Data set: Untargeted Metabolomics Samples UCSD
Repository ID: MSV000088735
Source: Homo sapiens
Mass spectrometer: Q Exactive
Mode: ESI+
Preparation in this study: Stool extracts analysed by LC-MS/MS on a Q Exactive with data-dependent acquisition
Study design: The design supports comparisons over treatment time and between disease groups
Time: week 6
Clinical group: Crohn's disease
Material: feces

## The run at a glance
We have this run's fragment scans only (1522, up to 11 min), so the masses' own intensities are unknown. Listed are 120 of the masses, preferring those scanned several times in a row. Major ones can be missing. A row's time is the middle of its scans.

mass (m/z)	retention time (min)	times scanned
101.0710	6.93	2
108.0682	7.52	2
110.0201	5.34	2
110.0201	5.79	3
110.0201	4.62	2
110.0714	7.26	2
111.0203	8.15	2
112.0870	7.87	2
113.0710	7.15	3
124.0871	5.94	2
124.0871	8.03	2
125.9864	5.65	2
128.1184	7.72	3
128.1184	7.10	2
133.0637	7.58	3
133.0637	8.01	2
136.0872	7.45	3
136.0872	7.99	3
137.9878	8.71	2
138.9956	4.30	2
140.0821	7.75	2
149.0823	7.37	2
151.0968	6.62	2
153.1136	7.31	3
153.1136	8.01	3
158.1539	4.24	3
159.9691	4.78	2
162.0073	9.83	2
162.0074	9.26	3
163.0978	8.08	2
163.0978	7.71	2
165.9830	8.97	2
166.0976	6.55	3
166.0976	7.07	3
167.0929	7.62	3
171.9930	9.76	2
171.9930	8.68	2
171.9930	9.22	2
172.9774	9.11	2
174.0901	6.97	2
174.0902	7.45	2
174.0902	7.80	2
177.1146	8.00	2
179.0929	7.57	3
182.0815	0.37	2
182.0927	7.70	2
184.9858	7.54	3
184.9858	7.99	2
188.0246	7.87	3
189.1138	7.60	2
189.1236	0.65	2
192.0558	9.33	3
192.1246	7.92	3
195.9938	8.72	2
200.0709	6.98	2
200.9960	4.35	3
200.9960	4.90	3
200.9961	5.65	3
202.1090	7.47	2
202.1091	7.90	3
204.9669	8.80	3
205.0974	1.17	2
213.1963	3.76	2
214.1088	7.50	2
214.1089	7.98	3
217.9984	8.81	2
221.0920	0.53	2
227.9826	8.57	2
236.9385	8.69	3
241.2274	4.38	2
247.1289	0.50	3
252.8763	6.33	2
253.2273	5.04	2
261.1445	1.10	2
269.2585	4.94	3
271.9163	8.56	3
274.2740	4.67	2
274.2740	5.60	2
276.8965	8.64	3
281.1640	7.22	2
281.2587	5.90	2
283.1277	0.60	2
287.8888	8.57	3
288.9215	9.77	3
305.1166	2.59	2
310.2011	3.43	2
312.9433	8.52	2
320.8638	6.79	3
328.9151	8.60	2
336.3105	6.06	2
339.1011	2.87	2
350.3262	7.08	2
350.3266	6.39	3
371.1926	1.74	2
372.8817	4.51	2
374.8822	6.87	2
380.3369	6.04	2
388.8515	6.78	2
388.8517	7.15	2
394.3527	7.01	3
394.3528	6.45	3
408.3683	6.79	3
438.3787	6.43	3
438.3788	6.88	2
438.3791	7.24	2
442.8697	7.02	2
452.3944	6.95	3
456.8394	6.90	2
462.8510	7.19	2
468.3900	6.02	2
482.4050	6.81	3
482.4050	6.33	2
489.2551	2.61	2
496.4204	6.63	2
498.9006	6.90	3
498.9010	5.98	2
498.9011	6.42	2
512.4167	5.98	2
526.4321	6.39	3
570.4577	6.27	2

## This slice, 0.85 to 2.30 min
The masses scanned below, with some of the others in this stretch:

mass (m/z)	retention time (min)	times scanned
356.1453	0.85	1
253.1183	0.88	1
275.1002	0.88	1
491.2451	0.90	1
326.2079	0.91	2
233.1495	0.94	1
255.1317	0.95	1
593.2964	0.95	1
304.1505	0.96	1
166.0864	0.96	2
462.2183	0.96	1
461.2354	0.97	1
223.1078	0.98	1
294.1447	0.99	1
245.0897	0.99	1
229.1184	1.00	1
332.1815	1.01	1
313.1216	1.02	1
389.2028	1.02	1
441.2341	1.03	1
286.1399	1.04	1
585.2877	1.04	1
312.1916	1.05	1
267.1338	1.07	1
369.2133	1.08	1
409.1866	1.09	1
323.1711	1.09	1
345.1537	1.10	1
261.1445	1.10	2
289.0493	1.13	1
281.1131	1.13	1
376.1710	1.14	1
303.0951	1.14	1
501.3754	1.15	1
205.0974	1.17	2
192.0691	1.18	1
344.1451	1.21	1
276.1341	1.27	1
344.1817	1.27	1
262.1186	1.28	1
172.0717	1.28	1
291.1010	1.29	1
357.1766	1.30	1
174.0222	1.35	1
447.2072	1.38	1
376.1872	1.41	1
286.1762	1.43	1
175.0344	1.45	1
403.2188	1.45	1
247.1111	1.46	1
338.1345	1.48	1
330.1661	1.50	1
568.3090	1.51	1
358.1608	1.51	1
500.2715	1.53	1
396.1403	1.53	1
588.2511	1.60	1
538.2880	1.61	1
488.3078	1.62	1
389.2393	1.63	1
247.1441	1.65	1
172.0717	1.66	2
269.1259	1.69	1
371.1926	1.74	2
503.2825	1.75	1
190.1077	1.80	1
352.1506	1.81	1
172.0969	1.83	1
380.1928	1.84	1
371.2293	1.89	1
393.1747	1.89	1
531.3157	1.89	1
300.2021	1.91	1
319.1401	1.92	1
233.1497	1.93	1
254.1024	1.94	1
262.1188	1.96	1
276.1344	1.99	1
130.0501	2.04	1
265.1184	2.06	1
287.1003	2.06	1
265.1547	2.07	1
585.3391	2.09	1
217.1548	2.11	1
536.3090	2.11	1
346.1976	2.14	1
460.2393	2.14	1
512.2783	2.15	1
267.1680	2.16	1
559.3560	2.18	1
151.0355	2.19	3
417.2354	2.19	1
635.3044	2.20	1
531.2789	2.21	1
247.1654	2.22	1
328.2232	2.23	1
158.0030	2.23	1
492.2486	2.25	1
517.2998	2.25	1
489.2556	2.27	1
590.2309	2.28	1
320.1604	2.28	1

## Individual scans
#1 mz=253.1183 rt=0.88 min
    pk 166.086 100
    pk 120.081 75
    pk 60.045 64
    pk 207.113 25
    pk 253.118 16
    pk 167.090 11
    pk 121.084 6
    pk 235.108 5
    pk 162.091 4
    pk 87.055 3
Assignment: C12H16N2O4, seen as [M+H]+. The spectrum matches Ser-phe, NC(CO)C(=O)NC(Cc1ccccc1)C(=O)O (MSI level 2). Isomers are not excluded. Compound class: Carboxylic acids and derivatives.
Assigned peaks:
60.045 C2H6NO+
87.055 C3H7N2O+
120.081 C8H10N+ phenylalanine immonium
162.091 C10H12NO+ loss of C2H5NO3
166.086 C9H12NO2+ (*NC(Cc1ccccc1)C(=O)O)
207.113 C11H15N2O2+ loss of CH2O2
235.108 C12H15N2O3+ loss of H2O
253.118 C12H17N2O4+ (precursor)

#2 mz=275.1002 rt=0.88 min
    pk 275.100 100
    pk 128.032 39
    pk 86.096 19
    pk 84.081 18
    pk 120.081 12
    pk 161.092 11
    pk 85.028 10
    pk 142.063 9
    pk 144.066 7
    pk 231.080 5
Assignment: Elutes with scan 1, and together they fit one molecule, C12H16N2O4, as [M+H]+ there and [M+Na]+ here. So this ion is probably C12H16N2NaO4+.
Structure candidates for C12H16N2O4 [M+Na]+, most likely first:
0.17 H-Phe-Ser-OH, NC(Cc1ccccc1)C(=O)NC(CO)C(=O)O
0.05 Ser-phe, NC(CO)C(=O)NC(Cc1ccccc1)C(=O)O
0.78 other
Assigned peaks:
84.081 C5H10N+
85.028 C4H5O2+
86.096 C5H12N+
120.081 C8H10N+
128.032 C3H7NNaO3+
142.063 C8H9NNa+
144.066 C6H10NO3+
161.092 C6H13N2O3+
275.100 C12H16N2NaO4+ (precursor)

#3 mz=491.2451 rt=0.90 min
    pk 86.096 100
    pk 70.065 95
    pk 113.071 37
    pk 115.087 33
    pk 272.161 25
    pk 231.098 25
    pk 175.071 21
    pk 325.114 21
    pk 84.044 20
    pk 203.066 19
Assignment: Best ion formula, uncertain: C19H35N6O9+. A better scan would help confirm this. (p = 0.55).
Assigned peaks:
70.065 C4H8N+
84.044 C4H6NO+
86.096 C5H12N+
113.071 C5H9N2O+
115.087 C5H11N2O+
175.071 C6H11N2O4+
203.066 C7H11N2O5+
231.098 C9H15N2O5+
272.161 C12H22N3O4+

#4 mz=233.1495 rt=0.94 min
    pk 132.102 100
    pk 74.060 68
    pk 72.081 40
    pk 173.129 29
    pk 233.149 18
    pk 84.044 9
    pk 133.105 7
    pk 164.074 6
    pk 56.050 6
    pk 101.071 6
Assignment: Likely formula C10H20N2O4 ([M+H]+, ion C10H21N2O4+). (p = 0.99). Likely class: Carboxylic acids and derivatives.
Structure candidates for C10H20N2O4 [M+H]+, most likely first:
0.23 COC(=O)C(NC(=O)C(N)C(C)O)C(C)C (in silico)
0.77 other
Assigned peaks:
56.050 C3H6N+
72.081 C4H10N+
74.060 C3H8NO+
84.044 C4H6NO+
101.071 C4H9N2O+
132.102 C6H14NO2+
173.129 C8H17N2O2+ loss of C2H4O2
233.149 C10H21N2O4+ (precursor)

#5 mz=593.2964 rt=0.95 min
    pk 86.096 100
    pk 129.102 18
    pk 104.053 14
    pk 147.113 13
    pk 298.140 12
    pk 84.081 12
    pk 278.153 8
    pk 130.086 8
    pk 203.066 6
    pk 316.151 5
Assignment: Likely formula C24H44N6O9S ([M+H]+, ion C24H45N6O9S+). (p = 0.95). Likely class: Polypeptides.
Structure candidates for C24H44N6O9S [M+H]+, most likely first:
0.11 CCC(C)C(NC(=O)C(CO)NC(=O)C(N)CC(=O)O)C(=O)NC(CCSC)C(=O)NC(CCCCN)C(=O)O (in silico)
0.89 other
Assigned peaks:
84.081 C5H10N+
86.096 C5H12N+
104.053 C4H10NS+
129.102 C6H13N2O+
130.086 C6H12NO2+
147.113 C6H15N2O2+
203.066 C7H11N2O5+
298.140 C13H20N3O5+
316.151 C13H22N3O6+

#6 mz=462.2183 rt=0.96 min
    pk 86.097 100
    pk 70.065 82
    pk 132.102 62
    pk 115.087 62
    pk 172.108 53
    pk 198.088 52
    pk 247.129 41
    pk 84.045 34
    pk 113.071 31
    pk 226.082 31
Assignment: Likely formula C18H31N5O9 ([M+H]+, ion C18H32N5O9+). A better scan would help confirm this. (p = 0.70).
Assigned peaks:
70.065 C4H8N+
84.045 C4H6NO+
86.097 C5H12N+
113.071 C5H9N2O+
115.087 C5H11N2O+
132.102 C6H14NO2+
172.108 C7H14N3O2+
198.088 C8H12N3O3+
226.082 C9H12N3O4+
247.129 C10H19N2O5+

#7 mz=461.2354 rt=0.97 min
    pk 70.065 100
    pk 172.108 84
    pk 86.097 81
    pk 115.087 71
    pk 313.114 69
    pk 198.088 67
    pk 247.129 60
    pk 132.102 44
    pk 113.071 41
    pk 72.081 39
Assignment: Likely formula C18H32N6O8 ([M+H]+, ion C18H33N6O8+). (p = 0.96). Likely class: Carboxylic acids and derivatives.
Assigned peaks:
70.065 C4H8N+
72.081 C4H10N+
86.097 C5H12N+
113.071 C5H9N2O+
115.087 C5H11N2O+
132.102 C6H14NO2+
172.108 C7H14N3O2+
198.088 C8H12N3O3+
247.129 C10H19N2O5+
313.114 C12H17N4O6+

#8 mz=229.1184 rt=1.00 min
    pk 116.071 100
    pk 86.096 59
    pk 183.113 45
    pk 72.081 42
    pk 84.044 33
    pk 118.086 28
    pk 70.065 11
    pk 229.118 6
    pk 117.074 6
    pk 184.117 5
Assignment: [M+H]+ of Pyroglutamylvaline (C10H16N2O4); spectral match. CC(C)C(NC(=O)C1CCC(=O)N1)C(=O)O. Compound class: Organic acids and derivatives > Carboxylic acids and derivatives.
Assigned peaks:
70.065 C4H8N+ pyrrolinium (proline/pyrrolidine immonium)
72.081 C4H10N+ valine immonium
84.044 C4H6NO+ (*C1CCC(=O)N1)
86.096 C5H12N+
116.071 C5H10NO2+
118.086 C5H12NO2+
183.113 C9H15N2O2+ loss of CH2O2
229.118 C10H17N2O4+ (precursor)

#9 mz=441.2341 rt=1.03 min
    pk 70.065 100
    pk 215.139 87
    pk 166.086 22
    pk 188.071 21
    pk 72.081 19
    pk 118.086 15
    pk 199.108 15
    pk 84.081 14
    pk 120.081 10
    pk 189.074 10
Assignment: Likely formula C20H32N4O7 ([M+H]+, ion C20H33N4O7+). (p = 0.93). Likely class: Polypeptides.
Structure candidates for C20H32N4O7 [M+H]+, most likely first:
0.17 CC(C)C(NC(=O)C1CCCN1C(=O)C(CCC(=O)O)NC(=O)C1CCCN1)C(=O)O (in silico)
0.05 CC(C)C(NC(=O)C1CCCN1C(=O)C1CCCN1C(=O)C(N)CCC(=O)O)C(=O)O (in silico)
0.78 other
Assigned peaks:
70.065 C4H8N+
72.081 C4H10N+
84.081 C5H10N+
118.086 C5H12NO2+
120.081 C8H10N+
166.086 C9H12NO2+
188.071 C11H10NO2+
199.108 C9H15N2O3+
215.139 C10H19N2O3+

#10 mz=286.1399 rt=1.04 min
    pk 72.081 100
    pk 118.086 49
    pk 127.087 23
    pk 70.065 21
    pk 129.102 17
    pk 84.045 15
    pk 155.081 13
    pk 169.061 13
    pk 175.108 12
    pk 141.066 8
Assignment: Likely formula C12H19N3O5 ([M+H]+, ion C12H20N3O5+). (p = 0.90). Likely class: Carboxylic acids and derivatives.
Structure candidates, most likely first:
0.19 CC(C)C(NC(=O)CNC(=O)C1CCC(=O)N1)C(=O)O as [M+H]+ (in silico)
0.05 Glu-Gly-Val, CC(C)C(NC(=O)CNC(=O)C(N)CCC(=O)O)C(=O)O as [M+H-H2O]+
0.76 other
Assigned peaks:
70.065 C4H8N+
72.081 C4H10N+
84.045 C4H6NO+
118.086 C5H12NO2+
127.087 C6H11N2O+
129.102 C6H13N2O+
141.066 C6H9N2O2+
155.081 C7H11N2O2+
169.061 C7H9N2O3+
175.108 C7H15N2O3+

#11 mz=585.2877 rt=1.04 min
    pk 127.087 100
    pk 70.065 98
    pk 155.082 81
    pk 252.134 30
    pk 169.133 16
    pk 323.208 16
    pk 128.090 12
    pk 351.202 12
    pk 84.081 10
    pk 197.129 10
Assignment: Likely formula C25H40N6O10 ([M+H]+, ion C25H41N6O10+). (p = 0.95). Likely class: Polypeptides.
Structure candidates for C25H40N6O10 [M+H]+, most likely first:
0.21 CC(C)C(NC(=O)C1CCCN1C(=O)C1CCCN1C(=O)CN)C(=O)NC(CO)C(=O)NC(CCC(=O)O)C(=O)O (in silico)
0.79 other
Assigned peaks:
70.065 C4H8N+
84.081 C5H10N+
127.087 C6H11N2O+
155.082 C7H11N2O2+
169.133 C9H17N2O+
197.129 C10H17N2O2+
252.134 C12H18N3O3+
323.208 C16H27N4O3+

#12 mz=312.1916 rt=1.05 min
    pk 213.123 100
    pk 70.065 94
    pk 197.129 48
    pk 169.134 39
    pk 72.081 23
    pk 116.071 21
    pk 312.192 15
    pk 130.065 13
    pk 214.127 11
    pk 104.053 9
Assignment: C15H25N3O4, [M+H]+: Val-pro-pro or an isomer (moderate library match). CC(C)C(N)C(=O)N1CCCC1C(=O)N1CCCC1C(=O)O. Compound class: Organic Polymers > Polypeptides.
Assigned peaks:
70.065 C4H8N+
72.081 C4H10N+
116.071 C5H10NO2+
169.134 C9H17N2O+
197.129 C10H17N2O2+
213.123 C10H17N2O3+ loss of C5H9NO
312.192 C15H26N3O4+ (precursor)

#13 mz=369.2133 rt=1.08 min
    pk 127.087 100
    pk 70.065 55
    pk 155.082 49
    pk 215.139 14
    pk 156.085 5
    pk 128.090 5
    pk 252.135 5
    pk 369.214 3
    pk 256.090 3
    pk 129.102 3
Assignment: Likely formula C17H28N4O5 ([M+H]+, ion C17H29N4O5+). (p = 0.99). Likely class: Polypeptides.
Structure candidates for C17H28N4O5 [M+H]+, most likely first:
0.22 CC(C)C(NC(=O)C1CCCN1C(=O)C1CCCN1C(=O)CN)C(=O)O (in silico)
0.78 other
Assigned peaks:
70.065 C4H8N+
127.087 C6H11N2O+
155.082 C7H11N2O2+
215.139 C10H19N2O3+
252.135 C12H18N3O3+
369.214 C17H29N4O5+ (precursor)

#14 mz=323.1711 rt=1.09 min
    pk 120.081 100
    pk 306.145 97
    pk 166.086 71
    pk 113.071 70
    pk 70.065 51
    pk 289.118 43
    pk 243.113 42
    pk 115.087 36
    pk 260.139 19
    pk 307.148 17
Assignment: Likely formula C15H22N4O4 ([M+H]+, ion C15H23N4O4+). (p = 0.97). Likely class: Carboxylic acids and derivatives.
Structure candidates for C15H22N4O4 [M+H]+, most likely first:
0.21 NC(=O)NCCCC(N)C(=O)NC(Cc1ccccc1)C(=O)O (in silico)
0.79 other
Assigned peaks:
70.065 C4H8N+
113.071 C5H9N2O+
115.087 C5H11N2O+
120.081 C8H10N+
166.086 C9H12NO2+
243.113 C14H15N2O2+
260.139 C14H18N3O2+ loss of CH5NO2
306.145 C15H20N3O4+ loss of NH3

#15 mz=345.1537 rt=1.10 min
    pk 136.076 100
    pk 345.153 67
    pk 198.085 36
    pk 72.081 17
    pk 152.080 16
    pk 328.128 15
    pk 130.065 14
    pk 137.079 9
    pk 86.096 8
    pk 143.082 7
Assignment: Elutes with scan 14, and together they fit one molecule, C15H22N4O4, as [M+H]+ there and [M+Na]+ here. So this ion is probably C15H22N4NaO4+.
Assigned peaks:
72.081 C4H10N+
86.096 C5H12N+
130.065 C9H8N+
136.076 C8H10NO+
143.082 C6H11N2O2+
152.080 C5H11N3NaO+
198.085 C6H13N3NaO3+
328.128 C15H19N3NaO4+ loss of NH3
345.153 C15H22N4NaO4+ (precursor)

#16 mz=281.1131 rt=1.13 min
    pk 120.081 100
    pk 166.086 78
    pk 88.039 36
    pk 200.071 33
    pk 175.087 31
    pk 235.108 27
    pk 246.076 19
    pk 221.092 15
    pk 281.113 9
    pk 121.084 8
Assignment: Putatively Asp-Phe (C13H16N2O5, [M+H]+): NC(CC(=O)O)C(O)=NC(Cc1ccccc1)C(=O)O. (Carboxylic acids and derivatives).
Assigned peaks:
88.039 C3H6NO2+
120.081 C8H10N+ phenylalanine immonium
166.086 C9H12NO2+
175.087 C10H11N2O+
200.071 C12H10NO2+
221.092 C11H13N2O3+ (*C(N)C(O)=NC(Cc1ccccc1)C(=O)O)
235.108 C12H15N2O3+ loss of CH2O2
246.076 C13H12NO4+ loss of H2O + NH3
281.113 C13H17N2O5+ (precursor)

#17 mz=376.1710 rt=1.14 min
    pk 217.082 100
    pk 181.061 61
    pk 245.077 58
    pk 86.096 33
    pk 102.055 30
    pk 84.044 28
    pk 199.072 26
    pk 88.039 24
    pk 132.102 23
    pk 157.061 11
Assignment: Likely formula C15H25N3O8 ([M+H]+, ion C15H26N3O8+). (p = 0.97). Likely class: Polypeptides.
Structure candidates for C15H25N3O8 [M+H]+, most likely first:
0.10 Asp-Glu-Leu, CC(C)CC(NC(=O)C(CCC(=O)O)NC(=O)C(N)CC(=O)O)C(=O)O
0.07 Asp-Glu-Ile, CCC(C)C(NC(=O)C(CCC(=O)O)NC(=O)C(N)CC(=O)O)C(=O)O
0.04 Glu-Asp-Ile, CCC(C)C(NC(=O)C(CC(=O)O)NC(=O)C(N)CCC(=O)O)C(=O)O
0.79 other
Assigned peaks:
84.044 C4H6NO+
86.096 C5H12N+
88.039 C3H6NO2+
102.055 C4H8NO2+
132.102 C6H14NO2+
157.061 C6H9N2O3+
181.061 C8H9N2O3+
199.072 C8H11N2O4+
217.082 C8H13N2O5+
245.077 C9H13N2O6+

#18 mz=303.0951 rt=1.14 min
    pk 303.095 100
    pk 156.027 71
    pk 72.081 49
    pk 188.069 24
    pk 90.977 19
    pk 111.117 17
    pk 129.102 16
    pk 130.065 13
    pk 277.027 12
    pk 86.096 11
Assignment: Appears at about the same time as scan 16, and the two masses fit one molecule, C13H16N2O5, as [M+H]+ there and [M+Na]+ here. So this ion is probably C13H16N2NaO5+.
Structure candidates for C13H16N2O5 [M+Na]+, most likely first:
0.06 H-phe-asp-oh, NC(Cc1ccccc1)C(=O)NC(CC(=O)O)C(=O)O
0.04 Asp-Phe, NC(CC(=O)O)C(=O)NC(Cc1ccccc1)C(=O)O
0.90 other
Assigned peaks:
72.081 C4H10N+
86.096 C5H12N+
129.102 C6H13N2O+
130.065 C9H8N+
156.027 C4H7NNaO4+
188.069 C9H11NNaO2+
303.095 C13H16N2NaO5+ (precursor)

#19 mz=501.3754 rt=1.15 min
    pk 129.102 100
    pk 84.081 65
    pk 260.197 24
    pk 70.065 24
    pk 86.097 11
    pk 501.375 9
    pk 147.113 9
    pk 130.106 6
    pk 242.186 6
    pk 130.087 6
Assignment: Likely formula C24H48N6O5 ([M+H]+, ion C24H49N6O5+). (p = 0.92). Likely class: Polypeptides.
Assigned peaks:
70.065 C4H8N+
84.081 C5H10N+
86.097 C5H12N+
129.102 C6H13N2O+
130.087 C6H12NO2+
147.113 C6H15N2O2+
242.186 C12H24N3O2+
260.197 C12H26N3O3+
501.375 C24H49N6O5+ (precursor)

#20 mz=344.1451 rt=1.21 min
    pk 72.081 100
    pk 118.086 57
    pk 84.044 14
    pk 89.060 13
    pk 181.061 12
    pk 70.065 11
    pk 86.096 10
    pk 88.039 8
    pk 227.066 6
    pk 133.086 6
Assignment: Likely formula C14H21N3O7 ([M+H]+, ion C14H22N3O7+). (p = 0.92). Likely class: Carboxylic acids and derivatives.
Structure candidates, most likely first:
0.17 CC(C)C(NC(=O)C(CC(=O)O)NC(=O)C1CCC(=O)N1)C(=O)O as [M+H]+ (in silico)
0.04 Glu-Asp-Val, CC(C)C(NC(=O)C(CC(=O)O)NC(=O)C(N)CCC(=O)O)C(=O)O as [M+H-H2O]+
0.79 other
Assigned peaks:
70.065 C4H8N+
72.081 C4H10N+
84.044 C4H6NO+
86.096 C5H12N+
88.039 C3H6NO2+
89.060 C4H9O2+
118.086 C5H12NO2+
133.086 C6H13O3+
181.061 C8H9N2O3+
227.066 C9H11N2O5+

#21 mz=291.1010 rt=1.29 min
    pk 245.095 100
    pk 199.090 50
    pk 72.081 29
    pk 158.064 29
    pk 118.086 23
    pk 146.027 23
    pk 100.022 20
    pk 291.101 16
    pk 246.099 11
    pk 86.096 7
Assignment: Likely formula C11H18N2O5S ([M+H]+, ion C11H19N2O5S+). (p = 0.99). Likely class: Carboxylic acids and derivatives.
Structure candidates for C11H18N2O5S [M+H]+, most likely first:
0.19 CC(C)C(NC(=O)C1CSCC(C(=O)O)N1)C(=O)O (in silico)
0.81 other
Assigned peaks:
72.081 C4H10N+
86.096 C5H12N+
100.022 C4H6NS+
118.086 C5H12NO2+
146.027 C5H8NO2S+
158.064 C7H12NOS+
199.090 C9H15N2OS+ loss of C2H4O4
245.095 C10H17N2O3S+ loss of CH2O2
291.101 C11H19N2O5S+ (precursor)

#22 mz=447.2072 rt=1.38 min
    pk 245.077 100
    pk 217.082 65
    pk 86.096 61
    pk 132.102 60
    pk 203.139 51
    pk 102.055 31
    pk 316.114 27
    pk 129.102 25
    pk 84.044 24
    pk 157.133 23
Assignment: Likely formula C18H30N4O9 ([M+H]+, ion C18H31N4O9+). (p = 0.96). Likely class: Polypeptides.
Assigned peaks:
84.044 C4H6NO+
86.096 C5H12N+
102.055 C4H8NO2+
129.102 C6H13N2O+
132.102 C6H14NO2+
157.133 C8H17N2O+
203.139 C9H19N2O3+
217.082 C8H13N2O5+
245.077 C9H13N2O6+
316.114 C12H18N3O7+

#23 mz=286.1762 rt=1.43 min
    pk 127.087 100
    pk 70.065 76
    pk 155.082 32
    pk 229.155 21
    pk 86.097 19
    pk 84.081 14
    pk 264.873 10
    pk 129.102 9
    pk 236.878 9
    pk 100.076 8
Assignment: Likely formula C13H23N3O4 ([M+H]+, ion C13H24N3O4+). (p = 0.96).
Structure candidates for C13H23N3O4 [M+H]+, most likely first:
0.15 Gly-Pro-Ile, CCC(C)C(NC(=O)C1CCCN1C(=O)CN)C(=O)O
0.10 Gly-Pro-Leu, CC(C)CC(NC(=O)C1CCCN1C(=O)CN)C(=O)O
0.75 other
Assigned peaks:
70.065 C4H8N+
84.081 C5H10N+
86.097 C5H12N+
100.076 C5H10NO+
127.087 C6H11N2O+
129.102 C6H13N2O+
155.082 C7H11N2O2+
229.155 C11H21N2O3+ loss of C2H3NO

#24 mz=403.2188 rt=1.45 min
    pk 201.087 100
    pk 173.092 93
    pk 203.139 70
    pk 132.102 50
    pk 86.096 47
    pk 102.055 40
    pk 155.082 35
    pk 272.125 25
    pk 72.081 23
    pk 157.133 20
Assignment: Likely formula C17H30N4O7 ([M+H]+, ion C17H31N4O7+). (p = 0.96). Likely class: Polypeptides.
Assigned peaks:
72.081 C4H10N+
86.096 C5H12N+
102.055 C4H8NO2+
132.102 C6H14NO2+
155.082 C7H11N2O2+
157.133 C8H17N2O+
173.092 C7H13N2O3+
201.087 C8H13N2O4+
203.139 C9H19N2O3+
272.125 C11H18N3O5+

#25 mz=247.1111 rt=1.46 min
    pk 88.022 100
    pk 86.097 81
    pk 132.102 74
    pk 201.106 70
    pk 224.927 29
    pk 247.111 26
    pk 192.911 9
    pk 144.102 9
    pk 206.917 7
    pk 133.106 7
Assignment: Likely formula C10H18N2O3S ([M+H]+, ion C10H19N2O3S+). (p = 0.98). Likely class: Carboxylic acids and derivatives.
Structure candidates for C10H18N2O3S [M+H]+, most likely first:
0.14 3-methyl-2-(1,3-thiazolidine-4-carbonylamino)pentanoic acid, CCC(C)C(NC(=O)C1CSCN1)C(=O)O
0.05 4-methyl-2-(1,3-thiazolidine-4-carbonylamino)pentanoic acid, CC(C)CC(NC(=O)C1CSCN1)C(=O)O
0.81 other
Assigned peaks:
86.097 C5H12N+
88.022 C3H6NS+
132.102 C6H14NO2+
144.102 C7H14NO2+
201.106 C9H17N2OS+ loss of CH2O2
247.111 C10H19N2O3S+ (precursor)

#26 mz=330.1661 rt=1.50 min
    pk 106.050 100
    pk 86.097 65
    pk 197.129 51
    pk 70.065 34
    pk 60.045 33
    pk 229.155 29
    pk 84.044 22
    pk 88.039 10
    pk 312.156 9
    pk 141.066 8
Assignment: Ion formula C14H24N3O6+; adduct and structure open. (p = 1.00). Likely class: Carboxylic acids and derivatives.
Structure candidates, most likely first:
0.12 Glu-Leu-Ser, CC(C)CC(NC(=O)C(N)CCC(=O)O)C(=O)NC(CO)C(=O)O as [M+H-H2O]+
0.07 CC(C)CC(NC(=O)C1CCC(=O)N1)C(=O)NC(CO)C(=O)O as [M+H]+ (in silico)
0.04 Glu-Ile-Ser, CCC(C)C(NC(=O)C(N)CCC(=O)O)C(=O)NC(CO)C(=O)O as [M+H-H2O]+
0.77 other
Assigned peaks:
60.045 C2H6NO+
70.065 C4H8N+
84.044 C4H6NO+
86.097 C5H12N+
88.039 C3H6NO2+
106.050 C3H8NO3+
141.066 C6H9N2O2+
197.129 C10H17N2O2+
229.155 C11H21N2O3+
312.156 C14H22N3O5+ loss of H2O

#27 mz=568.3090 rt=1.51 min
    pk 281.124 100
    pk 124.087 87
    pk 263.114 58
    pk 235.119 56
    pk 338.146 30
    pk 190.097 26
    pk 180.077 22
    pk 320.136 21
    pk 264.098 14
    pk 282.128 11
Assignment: Likely formula C25H41N7O8 ([M+H]+, ion C25H42N7O8+). (p = 0.79).
Structure candidates for C25H41N7O8 [M+H]+, most likely first:
0.13 CCC(C)C(NC(N)=O)C(=O)NC(Cc1cn(C)cn1)C(=O)NC(CCC(=O)O)C(=O)NC(CC(C)C)C(=O)O (in silico)
0.87 other
Assigned peaks:
124.087 C6H10N3+
180.077 C8H10N3O2+
190.097 C10H12N3O+
263.114 C12H15N4O3+
264.098 C12H14N3O4+
281.124 C12H17N4O4+
320.136 C14H18N5O4+
338.146 C14H20N5O5+

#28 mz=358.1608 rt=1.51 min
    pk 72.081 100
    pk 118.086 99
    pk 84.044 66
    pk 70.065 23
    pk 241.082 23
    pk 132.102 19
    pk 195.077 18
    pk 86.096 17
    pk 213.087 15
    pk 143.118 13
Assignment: Ion formula C15H24N3O7+; adduct and structure open. (p = 0.99).
Assigned peaks:
70.065 C4H8N+
72.081 C4H10N+
84.044 C4H6NO+
86.096 C5H12N+
118.086 C5H12NO2+
132.102 C6H14NO2+
143.118 C7H15N2O+
195.077 C9H11N2O3+
213.087 C9H13N2O4+
241.082 C10H13N2O5+

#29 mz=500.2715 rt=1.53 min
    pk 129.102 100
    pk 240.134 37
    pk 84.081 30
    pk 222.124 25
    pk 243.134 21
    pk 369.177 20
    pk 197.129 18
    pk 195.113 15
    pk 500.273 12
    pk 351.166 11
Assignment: Ion formula C22H38N5O8+; adduct and structure open. (p = 0.98). Likely class: Polypeptides.
Assigned peaks:
84.081 C5H10N+
129.102 C6H13N2O+
195.113 C10H15N2O2+
197.129 C10H17N2O2+
222.124 C11H16N3O2+
240.134 C11H18N3O3+
243.134 C11H19N2O4+
351.166 C16H23N4O5+
369.177 C16H25N4O6+
500.273 C22H38N5O8+ (precursor)

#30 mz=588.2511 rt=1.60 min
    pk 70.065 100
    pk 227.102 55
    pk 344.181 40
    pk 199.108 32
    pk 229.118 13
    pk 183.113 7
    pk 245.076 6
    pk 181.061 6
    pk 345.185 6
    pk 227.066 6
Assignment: Likely formula C24H37N5O12 ([M+H]+, ion C24H38N5O12+). (p = 0.99). Likely class: Polypeptides.
Structure candidates for C24H37N5O12 [M+H]+, most likely first:
0.17 CC(C)C(NC(=O)C(CCC(=O)O)NC(=O)C1CCCN1C(=O)C(CC(=O)O)NC(=O)C(N)CCC(=O)O)C(=O)O (in silico)
0.83 other
Assigned peaks:
70.065 C4H8N+
181.061 C8H9N2O3+
183.113 C9H15N2O2+
199.108 C9H15N2O3+
227.066 C9H11N2O5+
227.102 C10H15N2O4+
229.118 C10H17N2O4+
245.076 C9H13N2O6+
344.181 C15H26N3O6+

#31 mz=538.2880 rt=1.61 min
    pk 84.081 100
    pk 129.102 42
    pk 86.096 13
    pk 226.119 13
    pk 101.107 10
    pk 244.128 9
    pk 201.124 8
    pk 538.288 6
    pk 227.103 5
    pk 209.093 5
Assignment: Likely formula C25H39N5O8 ([M+H]+, ion C25H40N5O8+). (p = 0.98). Likely class: Polypeptides.
Structure candidates for C25H39N5O8 [M+H]+, most likely first:
0.17 CC(C)CC(NC(=O)C(CC(=O)O)NC(=O)C(N)CCCCN)C(=O)NC(Cc1ccc(O)cc1)C(=O)O (in silico)
0.04 CCC(C)C(NC(=O)C(CC(=O)O)NC(=O)C(N)CCCCN)C(=O)NC(Cc1ccc(O)cc1)C(=O)O (in silico)
0.79 other
Assigned peaks:
84.081 C5H10N+
86.096 C5H12N+
101.107 C5H13N2+
129.102 C6H13N2O+
201.124 C9H17N2O3+
209.093 C10H13N2O3+
226.119 C10H16N3O3+
227.103 C10H15N2O4+
538.288 C25H40N5O8+ (precursor)

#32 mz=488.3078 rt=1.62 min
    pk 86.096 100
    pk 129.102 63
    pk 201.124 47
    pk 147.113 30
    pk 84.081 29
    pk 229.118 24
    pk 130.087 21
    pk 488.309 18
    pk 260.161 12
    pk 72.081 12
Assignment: Likely formula C22H41N5O7 ([M+H]+, ion C22H42N5O7+). (p = 0.96).
Assigned peaks:
72.081 C4H10N+
84.081 C5H10N+
86.096 C5H12N+
129.102 C6H13N2O+
130.087 C6H12NO2+
147.113 C6H15N2O2+
201.124 C9H17N2O3+
229.118 C10H17N2O4+
260.161 C11H22N3O4+
488.309 C22H42N5O7+ (precursor)

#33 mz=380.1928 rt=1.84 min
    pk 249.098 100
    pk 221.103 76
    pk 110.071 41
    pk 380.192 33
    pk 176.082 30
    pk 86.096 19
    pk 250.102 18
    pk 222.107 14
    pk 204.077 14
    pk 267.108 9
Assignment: Likely formula C17H25N5O5 ([M+H]+, ion C17H26N5O5+). (p = 0.70).
Assigned peaks:
86.096 C5H12N+
110.071 C5H8N3+
176.082 C9H10N3O+
204.077 C10H10N3O2+
221.103 C10H13N4O2+
249.098 C11H13N4O3+
267.108 C11H15N4O4+
380.192 C17H26N5O5+ (precursor)

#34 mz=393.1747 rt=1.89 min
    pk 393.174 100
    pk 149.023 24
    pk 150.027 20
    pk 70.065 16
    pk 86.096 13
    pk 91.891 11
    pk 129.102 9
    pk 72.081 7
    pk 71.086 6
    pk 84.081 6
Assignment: Likely formula C16H26N4O6 ([M+Na]+, ion C16H26N4NaO6+). This ion alone may not settle the call. (p = 0.77).
Assigned peaks:
70.065 C4H8N+
71.086 C5H11+
72.081 C4H10N+
84.081 C5H10N+
86.096 C5H12N+
129.102 C6H13N2O+
149.023 C8H5O3+
150.027 C4H5N3NaO2+
393.174 C16H26N4NaO6+ (precursor)

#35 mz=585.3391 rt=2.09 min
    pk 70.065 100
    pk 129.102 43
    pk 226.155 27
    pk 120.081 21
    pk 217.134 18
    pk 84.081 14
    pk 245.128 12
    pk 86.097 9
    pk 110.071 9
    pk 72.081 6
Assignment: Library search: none. Tentative formulas, best first: C30H45N6O6+ 0.09. By mass alone: 129.102 C6H13N2O+, 120.081 C8H10N+, 110.071 C5H8N3+, 86.097 C5H12N+, 84.081 C5H10N+, 72.081 C4H10N+, 70.065 C4H8N+. Often a marker: 120.081 (phenylalanine immonium), 70.065 (proline immonium); isomers are possible.

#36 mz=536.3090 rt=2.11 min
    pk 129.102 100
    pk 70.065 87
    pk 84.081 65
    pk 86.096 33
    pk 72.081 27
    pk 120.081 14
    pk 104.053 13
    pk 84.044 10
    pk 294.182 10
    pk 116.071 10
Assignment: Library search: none. Formula: undetermined. By mass alone: 129.102 C6H13N2O+, 120.081 C8H10N+, 116.071 C5H10NO2+, 86.096 C5H12N+, 84.081 C5H10N+, 84.044 C4H6NO+, 72.081 C4H10N+, 70.065 C4H8N+. Often a marker: 86.096 (leucine or isoleucine immonium), 84.081 (lysine or pipecolate immonium), 70.065 (proline immonium); isomers are possible.

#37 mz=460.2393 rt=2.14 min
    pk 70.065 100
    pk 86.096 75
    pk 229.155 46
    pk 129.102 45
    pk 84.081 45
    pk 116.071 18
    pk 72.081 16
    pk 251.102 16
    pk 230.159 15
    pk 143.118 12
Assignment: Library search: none. Formula: undetermined. By mass alone: 143.118 C7H15N2O+, 129.102 C6H13N2O+, 116.071 C5H10NO2+, 86.096 C5H12N+, 84.081 C5H10N+, 72.081 C4H10N+, 70.065 C4H8N+. Often a marker: 86.096 (leucine or isoleucine immonium), 84.081 (lysine or pipecolate immonium), 70.065 (proline immonium); isomers are possible.

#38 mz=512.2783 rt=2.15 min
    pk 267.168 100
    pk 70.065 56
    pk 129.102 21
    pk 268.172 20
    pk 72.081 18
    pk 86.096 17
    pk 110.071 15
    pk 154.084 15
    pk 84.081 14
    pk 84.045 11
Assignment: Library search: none. Formula: undetermined. By mass alone: 129.102 C6H13N2O+, 110.071 C5H8N3+, 86.096 C5H12N+, 84.081 C5H10N+, 84.045 C4H6NO+, 72.081 C4H10N+, 70.065 C4H8N+. Often a marker: 110.071 (histidine immonium), 86.096 (leucine or isoleucine immonium), 70.065 (proline immonium); isomers are possible.

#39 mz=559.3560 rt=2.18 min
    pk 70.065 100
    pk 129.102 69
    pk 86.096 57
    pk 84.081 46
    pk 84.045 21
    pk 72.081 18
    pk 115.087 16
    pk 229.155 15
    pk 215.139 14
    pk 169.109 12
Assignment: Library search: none. Formula: undetermined. By mass alone: 169.109 C7H13N4O+, 129.102 C6H13N2O+, 115.087 C5H11N2O+, 86.096 C5H12N+, 84.081 C5H10N+, 84.045 C4H6NO+, 72.081 C4H10N+, 70.065 C4H8N+. Often a marker: 86.096 (leucine or isoleucine immonium), 84.081 (lysine or pipecolate immonium), 84.045 (glutamate or glutamine fragment); isomers are possible.

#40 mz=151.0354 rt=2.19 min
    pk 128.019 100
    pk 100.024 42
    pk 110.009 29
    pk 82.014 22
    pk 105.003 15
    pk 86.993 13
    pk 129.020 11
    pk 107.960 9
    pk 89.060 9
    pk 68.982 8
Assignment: Probably not a sample metabolite as such: magnesium adduct ion, MgC5H7N2O2+. (p = 0.79)

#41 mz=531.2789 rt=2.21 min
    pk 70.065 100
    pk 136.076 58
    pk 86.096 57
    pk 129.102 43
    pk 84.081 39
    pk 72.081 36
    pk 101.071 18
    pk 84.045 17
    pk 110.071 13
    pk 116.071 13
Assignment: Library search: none. Tentative formulas, best first: C25H40N4NaO7+ 0.11. By mass alone: 136.076 C8H10NO+, 129.102 C6H13N2O+, 116.071 C5H10NO2+, 110.071 C5H8N3+, 101.071 C4H9N2O+, 86.096 C5H12N+, 84.081 C5H10N+, 84.045 C4H6NO+, 72.081 C4H10N+, 70.065 C4H8N+. Often a marker: 136.076 (tyrosine immonium), 86.096 (leucine or isoleucine immonium), 84.081 (lysine or pipecolate immonium); isomers are possible.

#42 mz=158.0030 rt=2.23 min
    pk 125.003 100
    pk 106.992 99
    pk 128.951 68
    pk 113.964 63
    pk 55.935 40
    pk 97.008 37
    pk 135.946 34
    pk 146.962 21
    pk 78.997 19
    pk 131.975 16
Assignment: Probably not a sample metabolite as such: iron adduct ion, FeC5H10O2+. A better scan would help confirm this. (p = 0.95)

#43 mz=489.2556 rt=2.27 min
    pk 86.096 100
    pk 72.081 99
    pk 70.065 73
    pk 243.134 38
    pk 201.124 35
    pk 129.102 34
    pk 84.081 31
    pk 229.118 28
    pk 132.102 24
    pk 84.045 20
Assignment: Likely formula C21H36N4O9 ([M+H]+, ion C21H37N4O9+). A better scan would help confirm this. (p = 0.83).
Assigned peaks:
70.065 C4H8N+
72.081 C4H10N+
84.045 C4H6NO+
84.081 C5H10N+
86.096 C5H12N+
129.102 C6H13N2O+
132.102 C6H14NO2+
201.124 C9H17N2O3+
229.118 C10H17N2O4+
243.134 C11H19N2O4+

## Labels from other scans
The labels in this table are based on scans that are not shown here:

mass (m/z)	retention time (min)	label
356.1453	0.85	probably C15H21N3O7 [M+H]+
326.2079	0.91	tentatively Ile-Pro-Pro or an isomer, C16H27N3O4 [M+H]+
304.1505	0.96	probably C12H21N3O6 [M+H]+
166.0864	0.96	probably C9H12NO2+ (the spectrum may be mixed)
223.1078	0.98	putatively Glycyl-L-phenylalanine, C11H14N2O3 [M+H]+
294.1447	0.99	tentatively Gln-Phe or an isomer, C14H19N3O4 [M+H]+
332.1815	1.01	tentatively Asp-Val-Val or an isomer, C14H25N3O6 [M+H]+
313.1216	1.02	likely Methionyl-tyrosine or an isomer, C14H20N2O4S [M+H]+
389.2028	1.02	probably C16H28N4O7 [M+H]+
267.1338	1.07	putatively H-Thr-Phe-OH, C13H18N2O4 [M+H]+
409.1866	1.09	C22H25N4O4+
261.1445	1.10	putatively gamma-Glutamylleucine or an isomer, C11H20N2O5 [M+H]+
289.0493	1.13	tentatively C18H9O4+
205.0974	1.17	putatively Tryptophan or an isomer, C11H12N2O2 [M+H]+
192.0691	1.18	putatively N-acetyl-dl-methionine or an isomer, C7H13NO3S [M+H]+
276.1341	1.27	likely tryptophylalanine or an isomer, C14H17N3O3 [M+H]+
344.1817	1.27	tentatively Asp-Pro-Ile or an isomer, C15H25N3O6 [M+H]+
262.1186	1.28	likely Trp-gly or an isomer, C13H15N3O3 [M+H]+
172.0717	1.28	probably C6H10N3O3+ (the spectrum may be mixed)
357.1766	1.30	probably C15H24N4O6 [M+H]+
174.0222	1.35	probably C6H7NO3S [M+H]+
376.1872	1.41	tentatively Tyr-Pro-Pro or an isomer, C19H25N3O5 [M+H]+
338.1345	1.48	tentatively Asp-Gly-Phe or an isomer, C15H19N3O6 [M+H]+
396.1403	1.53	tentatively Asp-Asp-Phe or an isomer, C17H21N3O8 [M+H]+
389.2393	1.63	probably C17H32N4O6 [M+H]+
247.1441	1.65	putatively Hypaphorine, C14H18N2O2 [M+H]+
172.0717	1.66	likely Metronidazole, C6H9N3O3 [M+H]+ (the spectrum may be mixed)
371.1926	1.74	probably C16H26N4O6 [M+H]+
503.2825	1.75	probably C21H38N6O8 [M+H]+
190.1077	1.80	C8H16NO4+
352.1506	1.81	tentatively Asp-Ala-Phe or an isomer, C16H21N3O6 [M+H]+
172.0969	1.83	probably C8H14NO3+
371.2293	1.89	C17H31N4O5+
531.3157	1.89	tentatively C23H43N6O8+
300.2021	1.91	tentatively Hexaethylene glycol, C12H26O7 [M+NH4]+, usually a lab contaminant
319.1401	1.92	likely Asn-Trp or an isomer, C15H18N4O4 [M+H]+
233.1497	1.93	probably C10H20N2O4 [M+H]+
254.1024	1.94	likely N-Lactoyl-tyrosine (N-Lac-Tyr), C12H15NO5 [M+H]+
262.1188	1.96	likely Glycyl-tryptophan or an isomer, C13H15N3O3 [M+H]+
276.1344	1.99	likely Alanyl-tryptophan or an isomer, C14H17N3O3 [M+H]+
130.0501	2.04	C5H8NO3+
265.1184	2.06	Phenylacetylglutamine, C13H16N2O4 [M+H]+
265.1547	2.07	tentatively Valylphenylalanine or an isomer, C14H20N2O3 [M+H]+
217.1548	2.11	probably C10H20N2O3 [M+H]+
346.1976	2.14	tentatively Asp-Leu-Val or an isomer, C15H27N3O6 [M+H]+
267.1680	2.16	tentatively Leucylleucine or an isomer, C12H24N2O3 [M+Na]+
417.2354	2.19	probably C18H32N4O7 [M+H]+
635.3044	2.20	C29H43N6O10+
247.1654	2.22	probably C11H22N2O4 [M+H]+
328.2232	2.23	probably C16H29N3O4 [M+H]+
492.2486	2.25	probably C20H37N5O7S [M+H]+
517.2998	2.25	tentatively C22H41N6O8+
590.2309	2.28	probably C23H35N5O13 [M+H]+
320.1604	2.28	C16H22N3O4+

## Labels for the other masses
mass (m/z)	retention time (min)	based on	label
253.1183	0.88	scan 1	putatively Ser-phe, C12H16N2O4 [M+H]+
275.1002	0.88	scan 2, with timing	probably [M+Na]+ of the molecule that gives 253.1183 (putatively Ser-phe)
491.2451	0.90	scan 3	tentatively C19H35N6O9+
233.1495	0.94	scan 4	probably C10H20N2O4 [M+H]+
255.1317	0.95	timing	probably [M+Na]+ of the molecule that gives 233.1495 (C10H20N2O4)
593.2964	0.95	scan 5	probably C24H44N6O9S [M+H]+
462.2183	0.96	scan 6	probably C18H31N5O9 [M+H]+
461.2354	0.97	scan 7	probably C18H32N6O8 [M+H]+
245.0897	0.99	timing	probably [M+Na]+ of the molecule that gives 223.1078 (putatively Glycyl-L-phenylalanine)
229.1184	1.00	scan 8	putatively Pyroglutamylvaline, C10H16N2O4 [M+H]+
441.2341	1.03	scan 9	probably C20H32N4O7 [M+H]+
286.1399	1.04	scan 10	probably C12H19N3O5 [M+H]+
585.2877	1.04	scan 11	probably C25H40N6O10 [M+H]+
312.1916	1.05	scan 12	tentatively Val-pro-pro or an isomer, C15H25N3O4 [M+H]+
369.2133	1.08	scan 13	probably C17H28N4O5 [M+H]+
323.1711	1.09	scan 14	probably C15H22N4O4 [M+H]+
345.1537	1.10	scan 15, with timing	probably [M+Na]+ of the molecule that gives 323.1711 (C15H22N4O4)
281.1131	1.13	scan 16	putatively Asp-Phe, C13H16N2O5 [M+H]+
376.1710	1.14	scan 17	probably C15H25N3O8 [M+H]+
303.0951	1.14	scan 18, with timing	probably [M+Na]+ of the molecule that gives 281.1131 (putatively Asp-Phe)
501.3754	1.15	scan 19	probably C24H48N6O5 [M+H]+
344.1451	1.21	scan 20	probably C14H21N3O7 [M+H]+
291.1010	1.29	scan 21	probably C11H18N2O5S [M+H]+
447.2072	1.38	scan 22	probably C18H30N4O9 [M+H]+
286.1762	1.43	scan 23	probably C13H23N3O4 [M+H]+
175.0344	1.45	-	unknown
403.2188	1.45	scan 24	probably C17H30N4O7 [M+H]+
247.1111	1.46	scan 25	probably C10H18N2O3S [M+H]+
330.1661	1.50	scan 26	C14H24N3O6+
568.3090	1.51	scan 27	probably C25H41N7O8 [M+H]+
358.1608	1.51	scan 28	C15H24N3O7+
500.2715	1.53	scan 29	C22H38N5O8+
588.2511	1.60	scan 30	probably C24H37N5O12 [M+H]+
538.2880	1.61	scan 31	probably C25H39N5O8 [M+H]+
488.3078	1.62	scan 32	probably C22H41N5O7 [M+H]+
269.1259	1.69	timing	probably [M+Na]+ of the molecule that gives 247.1441 (putatively Hypaphorine)
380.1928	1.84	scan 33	probably C17H25N5O5 [M+H]+
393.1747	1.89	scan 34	probably C16H26N4O6 [M+Na]+
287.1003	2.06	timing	probably [M+Na]+ of the molecule that gives 265.1184 (Phenylacetylglutamine)
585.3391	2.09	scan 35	unknown
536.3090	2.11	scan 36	unknown
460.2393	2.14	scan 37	unknown
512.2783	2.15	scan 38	unknown
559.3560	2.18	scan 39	unknown
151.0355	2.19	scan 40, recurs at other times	probably a magnesium adduct ion (perhaps background, or a peak's tail)
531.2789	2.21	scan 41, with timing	probably [2M+K]+ of the molecule that gives 247.1654 (C11H22N2O4)
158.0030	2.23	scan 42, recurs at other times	probably an iron adduct ion (perhaps background, or a peak's tail)
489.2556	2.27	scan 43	probably C21H36N4O9 [M+H]+

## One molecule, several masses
- At 0.88 min, 2 masses probably come from one molecule, putatively Ser-phe (C12H16N2O4): 253.1183 [M+H]+ and 275.1002 [M+Na]+.
- At 0.94 min, 2 masses probably come from one molecule, C10H20N2O4: 233.1495 [M+H]+ and 255.1317 [M+Na]+.
- At 0.98 min, 2 masses probably come from one molecule, putatively Glycyl-L-phenylalanine (C11H14N2O3): 223.1078 [M+H]+ and 245.0897 [M+Na]+.
- At 1.09 min, 2 masses probably come from one molecule, C15H22N4O4: 323.1711 [M+H]+ and 345.1537 [M+Na]+.
- At 1.13 min, 2 masses probably come from one molecule, putatively Asp-Phe (C13H16N2O5): 281.1131 [M+H]+ and 303.0951 [M+Na]+.
- At 1.65 min, 2 masses probably come from one molecule, putatively Hypaphorine (C14H18N2O2): 247.1441 [M+H]+ and 269.1259 [M+Na]+.
- At 2.06 min, 2 masses probably come from one molecule, Phenylacetylglutamine (C13H16N2O4): 265.1184 [M+H]+ and 287.1003 [M+Na]+.
- At 2.22 min, 2 masses probably come from one molecule, C11H22N2O4: 247.1654 [M+H]+ and 531.2789 [2M+K]+.